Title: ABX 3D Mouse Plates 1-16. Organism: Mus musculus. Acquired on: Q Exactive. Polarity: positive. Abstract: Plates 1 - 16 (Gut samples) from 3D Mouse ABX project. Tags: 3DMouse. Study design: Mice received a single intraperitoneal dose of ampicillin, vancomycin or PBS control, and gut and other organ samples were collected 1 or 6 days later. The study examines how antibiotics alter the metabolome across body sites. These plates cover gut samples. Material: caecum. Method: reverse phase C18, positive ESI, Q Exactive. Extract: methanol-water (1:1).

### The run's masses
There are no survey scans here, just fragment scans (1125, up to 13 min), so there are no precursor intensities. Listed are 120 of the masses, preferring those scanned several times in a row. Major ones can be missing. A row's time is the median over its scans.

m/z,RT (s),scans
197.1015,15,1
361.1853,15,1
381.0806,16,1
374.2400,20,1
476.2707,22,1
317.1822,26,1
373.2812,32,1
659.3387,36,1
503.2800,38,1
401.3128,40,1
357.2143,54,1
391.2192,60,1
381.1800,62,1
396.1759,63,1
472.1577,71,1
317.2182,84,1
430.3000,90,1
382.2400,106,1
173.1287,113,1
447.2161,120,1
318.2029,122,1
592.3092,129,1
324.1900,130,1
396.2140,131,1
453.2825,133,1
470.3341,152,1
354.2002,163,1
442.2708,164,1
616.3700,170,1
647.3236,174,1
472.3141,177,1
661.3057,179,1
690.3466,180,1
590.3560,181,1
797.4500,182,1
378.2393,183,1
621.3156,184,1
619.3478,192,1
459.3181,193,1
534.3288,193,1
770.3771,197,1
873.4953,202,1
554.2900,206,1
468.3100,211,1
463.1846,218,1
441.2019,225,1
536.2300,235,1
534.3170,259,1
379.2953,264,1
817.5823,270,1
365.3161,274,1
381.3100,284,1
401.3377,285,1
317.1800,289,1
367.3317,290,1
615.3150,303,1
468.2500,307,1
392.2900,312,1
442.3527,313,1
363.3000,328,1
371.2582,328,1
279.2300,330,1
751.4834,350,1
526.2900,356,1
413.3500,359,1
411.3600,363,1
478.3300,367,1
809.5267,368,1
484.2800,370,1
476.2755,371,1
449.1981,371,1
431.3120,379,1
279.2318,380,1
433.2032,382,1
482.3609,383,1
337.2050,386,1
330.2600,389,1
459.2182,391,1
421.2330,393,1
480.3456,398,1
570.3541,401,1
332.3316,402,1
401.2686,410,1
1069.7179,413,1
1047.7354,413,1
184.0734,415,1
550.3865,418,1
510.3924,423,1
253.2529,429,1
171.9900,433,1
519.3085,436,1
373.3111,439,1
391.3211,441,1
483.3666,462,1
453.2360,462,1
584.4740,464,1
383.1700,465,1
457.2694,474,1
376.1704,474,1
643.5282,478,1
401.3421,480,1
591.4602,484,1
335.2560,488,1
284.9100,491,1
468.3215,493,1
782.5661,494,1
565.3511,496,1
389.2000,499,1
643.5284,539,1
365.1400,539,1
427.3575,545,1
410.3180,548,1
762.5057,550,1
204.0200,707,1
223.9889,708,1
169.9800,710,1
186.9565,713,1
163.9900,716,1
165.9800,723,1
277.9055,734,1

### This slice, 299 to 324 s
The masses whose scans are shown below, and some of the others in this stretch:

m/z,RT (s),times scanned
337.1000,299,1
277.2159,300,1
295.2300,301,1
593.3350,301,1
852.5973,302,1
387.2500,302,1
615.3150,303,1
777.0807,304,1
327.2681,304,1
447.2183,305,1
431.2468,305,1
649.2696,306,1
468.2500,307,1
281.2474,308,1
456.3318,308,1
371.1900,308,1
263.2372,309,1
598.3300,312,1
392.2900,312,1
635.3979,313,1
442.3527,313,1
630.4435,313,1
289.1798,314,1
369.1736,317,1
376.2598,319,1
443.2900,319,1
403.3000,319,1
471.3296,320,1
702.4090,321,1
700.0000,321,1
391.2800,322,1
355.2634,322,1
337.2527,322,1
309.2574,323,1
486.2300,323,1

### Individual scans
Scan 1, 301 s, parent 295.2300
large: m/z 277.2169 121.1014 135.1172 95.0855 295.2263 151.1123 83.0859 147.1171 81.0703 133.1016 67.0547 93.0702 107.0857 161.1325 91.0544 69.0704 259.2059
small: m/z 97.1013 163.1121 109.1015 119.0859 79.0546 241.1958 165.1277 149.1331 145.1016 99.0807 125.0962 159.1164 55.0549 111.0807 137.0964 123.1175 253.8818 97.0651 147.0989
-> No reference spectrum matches. No formula scored well. By mass alone: 95.0855 C7H11+, 93.0702 C7H9+, 91.0544 C7H7+, 83.0859 C6H11+, 81.0703 C6H9+, 79.0546 C6H7+, 69.0704 C5H9+, 67.0547 C5H7+, 55.0549 C4H7+. Commonly read as 91.0544 (benzyl or tropylium), though other structures fit.

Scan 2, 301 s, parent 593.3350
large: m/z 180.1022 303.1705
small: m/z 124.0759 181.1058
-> Likely Urobilinogen, CCC1=C(C)C(Cc2[nH]c(Cc3[nH]c(CC4NC(=O)C(C)=C4CC)c(C)c3CCC(=O)O)c(CCC(=O)O)c2C)NC1=O (C33H44N4O6, [M+H]+). Confidence 0.70. Class: Tetrapyrroles and derivatives.
Candidates for C33H44N4O6 [M+H]+, with the chance of each: Urobilinogen, CCC1=C(C)C(Cc2[nH]c(Cc3[nH]c(CC4NC(=O)C(C)=C4CC)c(C)c3CCC(=O)O)c(CCC(=O)O)c2C)NC1=O, p=0.70; CCC1=C(C)C(Cc2[nH]c(Cc3[nH]c(CC4NC(=O)C(CC)=C4C)c(C)c3CCC(=O)O)c(CCC(=O)O)c2C)NC1=O, p=0.06; none of these, p=0.24
Peak formulas, by exact mass: 124.0759: C7H10NO+; 180.1022: C10H14NO2+; 303.1705: C17H23N2O3+

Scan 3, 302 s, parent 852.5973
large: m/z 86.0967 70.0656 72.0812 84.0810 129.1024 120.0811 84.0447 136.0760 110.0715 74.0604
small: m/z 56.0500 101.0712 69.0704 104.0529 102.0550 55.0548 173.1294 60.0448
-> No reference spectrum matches. No formula scored well. By mass alone: 136.0760 C8H10NO+, 129.1024 C6H13N2O+, 120.0811 C8H10N+, 110.0715 C5H8N3+, 102.0550 C4H8NO2+, 101.0712 C4H9N2O+, 86.0967 C5H12N+, 84.0810 C5H10N+, 84.0447 C4H6NO+, 74.0604 C3H8NO+, 72.0812 C4H10N+, 70.0656 C4H8N+, 69.0704 C5H9+, 56.0500 C3H6N+, 55.0548 C4H7+. Commonly read as 136.0760 (tyrosine immonium), 120.0811 (phenylalanine immonium), 110.0715 (histidine immonium), though other structures fit.

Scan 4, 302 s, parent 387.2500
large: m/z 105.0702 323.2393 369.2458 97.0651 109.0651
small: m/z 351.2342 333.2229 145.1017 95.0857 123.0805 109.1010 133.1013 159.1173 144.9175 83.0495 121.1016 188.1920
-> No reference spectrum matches. No formula scored well. By mass alone: 159.1173 C12H15+, 145.1017 C11H13+, 133.1013 C10H13+, 123.0805 C8H11O+, 109.1010 C8H13+, 109.0651 C7H9O+, 105.0702 C8H9+, 97.0651 C6H9O+, 95.0857 C7H11+.

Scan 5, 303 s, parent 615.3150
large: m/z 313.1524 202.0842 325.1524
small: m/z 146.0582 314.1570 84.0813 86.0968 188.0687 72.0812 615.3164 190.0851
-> Elutes with scan 2, and together they fit one molecule, C33H44N4O6, as [M+H]+ there and [M+Na]+ here. Tentatively Urobilinogen, CCC1=C(C)C(Cc2[nH]c(Cc3[nH]c(CC4NC(=O)C(C)=C4CC)c(C)c3CCC(=O)O)c(CCC(=O)O)c2C)NC1=O (C33H44N4O6, [M+Na]+). Confidence 0.55. Class: Tetrapyrroles and derivatives.
Candidates for C33H44N4O6 [M+Na]+, with the chance of each: Urobilinogen, CCC1=C(C)C(Cc2[nH]c(Cc3[nH]c(CC4NC(=O)C(C)=C4CC)c(C)c3CCC(=O)O)c(CCC(=O)O)c2C)NC1=O, p=0.55; CCC1=C(C)C(Cc2[nH]c(Cc3[nH]c(CC4NC(=O)C(CC)=C4C)c(C)c3CCC(=O)O)c(CCC(=O)O)c2C)NC1=O, p=0.10; none of these, p=0.35
Peak formulas, by exact mass: 72.0812: C4H10N+; 84.0813: C5H10N+; 86.0968: C5H12N+; 146.0582: C7H9NNaO+; 188.0687: C9H11NNaO2+; 202.0842: C10H13NNaO2+; 615.3164: C33H44N4NaO6+ precursor

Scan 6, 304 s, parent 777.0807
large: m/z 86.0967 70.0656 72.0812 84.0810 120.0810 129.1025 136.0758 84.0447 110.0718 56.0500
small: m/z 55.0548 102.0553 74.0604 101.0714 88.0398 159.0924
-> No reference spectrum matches. No formula scored well. By mass alone: 136.0758 C8H10NO+, 129.1025 C6H13N2O+, 120.0810 C8H10N+, 110.0718 C5H8N3+, 102.0553 C4H8NO2+, 101.0714 C4H9N2O+, 88.0398 C3H6NO2+, 86.0967 C5H12N+, 84.0810 C5H10N+, 84.0447 C4H6NO+, 74.0604 C3H8NO+, 72.0812 C4H10N+, 70.0656 C4H8N+, 56.0500 C3H6N+, 55.0548 C4H7+. Commonly read as 136.0758 (tyrosine immonium), 120.0810 (phenylalanine immonium), 110.0718 (histidine immonium), though other structures fit.

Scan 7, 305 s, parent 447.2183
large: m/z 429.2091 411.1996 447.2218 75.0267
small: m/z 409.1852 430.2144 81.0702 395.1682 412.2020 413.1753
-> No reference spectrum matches. No formula scored well. Neutral losses: H2O to 429.2091. By mass alone: 81.0702 C6H9+.

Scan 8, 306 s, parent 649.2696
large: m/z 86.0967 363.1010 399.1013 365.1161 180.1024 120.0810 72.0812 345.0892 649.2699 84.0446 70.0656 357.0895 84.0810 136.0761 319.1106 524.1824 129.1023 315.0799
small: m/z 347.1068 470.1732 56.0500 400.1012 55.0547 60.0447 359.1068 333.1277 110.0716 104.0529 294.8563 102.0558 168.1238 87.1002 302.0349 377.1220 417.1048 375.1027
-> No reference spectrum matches. No formula scored well. By mass alone: 136.0761 C8H10NO+, 129.1023 C6H13N2O+, 120.0810 C8H10N+, 110.0716 C5H8N3+, 102.0558 C4H8NO2+, 86.0967 C5H12N+, 84.0810 C5H10N+, 84.0446 C4H6NO+, 72.0812 C4H10N+, 70.0656 C4H8N+, 60.0447 C2H6NO+, 56.0500 C3H6N+, 55.0547 C4H7+. Commonly read as 136.0761 (tyrosine immonium), 120.0810 (phenylalanine immonium), 86.0967 (leucine or isoleucine immonium), though other structures fit.

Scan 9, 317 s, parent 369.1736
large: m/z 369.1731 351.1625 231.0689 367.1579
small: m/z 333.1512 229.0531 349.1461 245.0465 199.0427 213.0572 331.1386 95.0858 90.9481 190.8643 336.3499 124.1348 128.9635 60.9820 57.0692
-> Probably not a sample metabolite as such: iron adduct ion, FeC18H33O4+. Confidence 0.64.

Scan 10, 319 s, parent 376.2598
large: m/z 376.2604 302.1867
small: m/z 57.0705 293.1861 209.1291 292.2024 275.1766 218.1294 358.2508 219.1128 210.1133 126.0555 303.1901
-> Likely CC(C)(C)C(=O)Nc1cc(NC(=O)C(C)(C)C)cc(NC(=O)C(C)(C)C)c1 (C21H33N3O3, [M+H]+). Confidence 0.74.
Candidates for C21H33N3O3 [M+H]+, with the chance of each: CC(C)(C)C(=O)Nc1cc(NC(=O)C(C)(C)C)cc(NC(=O)C(C)(C)C)c1, p=0.74; none of these, p=0.26
Peak formulas, by exact mass: 57.0705: C4H9+; 126.0555: C6H8NO2+; 209.1291: C11H17N2O2+; 210.1133: C11H16NO3+; 218.1294: C12H16N3O+; 219.1128: C12H15N2O2+; 275.1766: C16H23N2O2+; 292.2024: C16H26N3O2+ (loss of C5H8O); 293.1861: C16H25N2O3+ (loss of C5H9N); 302.1867: C17H24N3O2+ (loss of C4H10O); 358.2508: C21H32N3O2+ (loss of H2O); 376.2604: C21H34N3O3+ precursor

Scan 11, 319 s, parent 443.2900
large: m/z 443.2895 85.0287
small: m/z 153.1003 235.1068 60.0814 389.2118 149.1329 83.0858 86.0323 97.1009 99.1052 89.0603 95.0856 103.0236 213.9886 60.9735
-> Best ion formula, uncertain: C26H39N2O4+. A better scan would help confirm this. Confidence 0.84.
Peak formulas, by exact mass: 60.0814: C3H10N+; 83.0858: C6H11+; 85.0287: C4H5O2+; 95.0856: C7H11+; 97.1009: C7H13+; 149.1329: C11H17+; 443.2895: C26H39N2O4+ precursor

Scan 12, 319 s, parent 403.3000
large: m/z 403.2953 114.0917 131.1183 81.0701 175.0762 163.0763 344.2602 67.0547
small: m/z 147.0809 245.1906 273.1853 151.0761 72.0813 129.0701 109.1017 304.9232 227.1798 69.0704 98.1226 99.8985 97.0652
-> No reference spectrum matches. No formula scored well. By mass alone: 151.0761 C9H11O2+, 131.1183 C6H15N2O+, 129.0701 C10H9+, 114.0917 C6H12NO+, 109.1017 C8H13+, 97.0652 C6H9O+, 81.0701 C6H9+, 72.0813 C4H10N+, 69.0704 C5H9+, 67.0547 C5H7+.

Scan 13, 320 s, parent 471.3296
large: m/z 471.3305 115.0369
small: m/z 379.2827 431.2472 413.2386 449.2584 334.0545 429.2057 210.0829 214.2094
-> Ion C24H48NaO7+, likely [M+Na]+ of C24H48O7; structure open. Confidence 0.75.
Peak formulas, by exact mass: 115.0369: C3H8NaO3+; 379.2827: C21H40NaO4+ (loss of C3H8O3); 471.3305: C24H48NaO7+ precursor

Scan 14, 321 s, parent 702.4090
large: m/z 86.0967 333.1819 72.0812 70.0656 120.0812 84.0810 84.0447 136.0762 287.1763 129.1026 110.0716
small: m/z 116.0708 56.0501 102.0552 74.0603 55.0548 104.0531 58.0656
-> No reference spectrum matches. No formula scored well. By mass alone: 136.0762 C8H10NO+, 129.1026 C6H13N2O+, 120.0812 C8H10N+, 116.0708 C5H10NO2+, 110.0716 C5H8N3+, 102.0552 C4H8NO2+, 86.0967 C5H12N+, 84.0810 C5H10N+, 84.0447 C4H6NO+, 74.0603 C3H8NO+, 72.0812 C4H10N+, 70.0656 C4H8N+, 56.0501 C3H6N+, 55.0548 C4H7+. Commonly read as 136.0762 (tyrosine immonium), 120.0812 (phenylalanine immonium), 110.0716 (histidine immonium), though other structures fit.

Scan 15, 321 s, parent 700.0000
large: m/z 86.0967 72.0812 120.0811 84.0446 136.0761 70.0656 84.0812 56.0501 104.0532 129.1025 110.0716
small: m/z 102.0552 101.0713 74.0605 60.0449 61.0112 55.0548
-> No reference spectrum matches. No formula scored well. By mass alone: 136.0761 C8H10NO+, 129.1025 C6H13N2O+, 120.0811 C8H10N+, 110.0716 C5H8N3+, 102.0552 C4H8NO2+, 101.0713 C4H9N2O+, 86.0967 C5H12N+, 84.0812 C5H10N+, 84.0446 C4H6NO+, 74.0605 C3H8NO+, 72.0812 C4H10N+, 70.0656 C4H8N+, 60.0449 C2H6NO+, 56.0501 C3H6N+. Commonly read as 136.0761 (tyrosine immonium), 120.0811 (phenylalanine immonium), 110.0716 (histidine immonium), though other structures fit.

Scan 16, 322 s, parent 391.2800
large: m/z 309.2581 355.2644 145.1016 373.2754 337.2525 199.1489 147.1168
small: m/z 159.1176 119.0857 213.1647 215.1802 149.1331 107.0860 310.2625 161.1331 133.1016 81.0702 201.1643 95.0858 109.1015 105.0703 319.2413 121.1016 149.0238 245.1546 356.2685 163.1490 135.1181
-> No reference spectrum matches. No formula scored well. By mass alone: 161.1331 C12H17+, 159.1176 C12H15+, 149.1331 C11H17+, 147.1168 C11H15+, 145.1016 C11H13+, 133.1016 C10H13+, 119.0857 C9H11+, 109.1015 C8H13+, 107.0860 C8H11+, 95.0858 C7H11+, 81.0702 C6H9+.

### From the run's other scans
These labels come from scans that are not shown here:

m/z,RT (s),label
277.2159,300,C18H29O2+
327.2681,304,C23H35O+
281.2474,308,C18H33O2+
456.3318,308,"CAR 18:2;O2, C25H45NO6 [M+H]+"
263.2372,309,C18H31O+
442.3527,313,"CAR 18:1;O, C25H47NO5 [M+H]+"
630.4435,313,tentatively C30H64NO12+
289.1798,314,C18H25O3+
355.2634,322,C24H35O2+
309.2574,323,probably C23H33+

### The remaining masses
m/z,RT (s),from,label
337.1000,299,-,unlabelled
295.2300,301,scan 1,unlabelled
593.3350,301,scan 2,"likely Urobilinogen, C33H44N4O6 [M+H]+"
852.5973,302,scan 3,unlabelled
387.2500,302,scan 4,unlabelled
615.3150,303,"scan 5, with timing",probably [M+Na]+ of the molecule that gives 593.3350 (likely Urobilinogen)
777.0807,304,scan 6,unlabelled
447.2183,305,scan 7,unlabelled
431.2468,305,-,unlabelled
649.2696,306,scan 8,unlabelled
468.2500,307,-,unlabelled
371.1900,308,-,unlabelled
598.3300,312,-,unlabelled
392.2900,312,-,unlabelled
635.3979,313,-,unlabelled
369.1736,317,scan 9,probably an iron adduct ion
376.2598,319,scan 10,"likely CC(C)(C)C(=O)Nc1cc(NC(=O)C(C)(C)C)cc(NC(=O)C(C)(C)C)c1, C21H33N3O3 [M+H]+, usually a lab contaminant"
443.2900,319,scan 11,tentatively C26H39N2O4+
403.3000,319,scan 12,unlabelled
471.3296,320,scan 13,probably C24H48O7 [M+Na]+
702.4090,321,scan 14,unlabelled
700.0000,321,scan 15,unlabelled
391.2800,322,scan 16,unlabelled
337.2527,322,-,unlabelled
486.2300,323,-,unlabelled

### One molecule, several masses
- At 301 s, 2 masses probably come from one molecule, likely Urobilinogen (C33H44N4O6): 593.3350 [M+H]+ and 615.3150 [M+Na]+.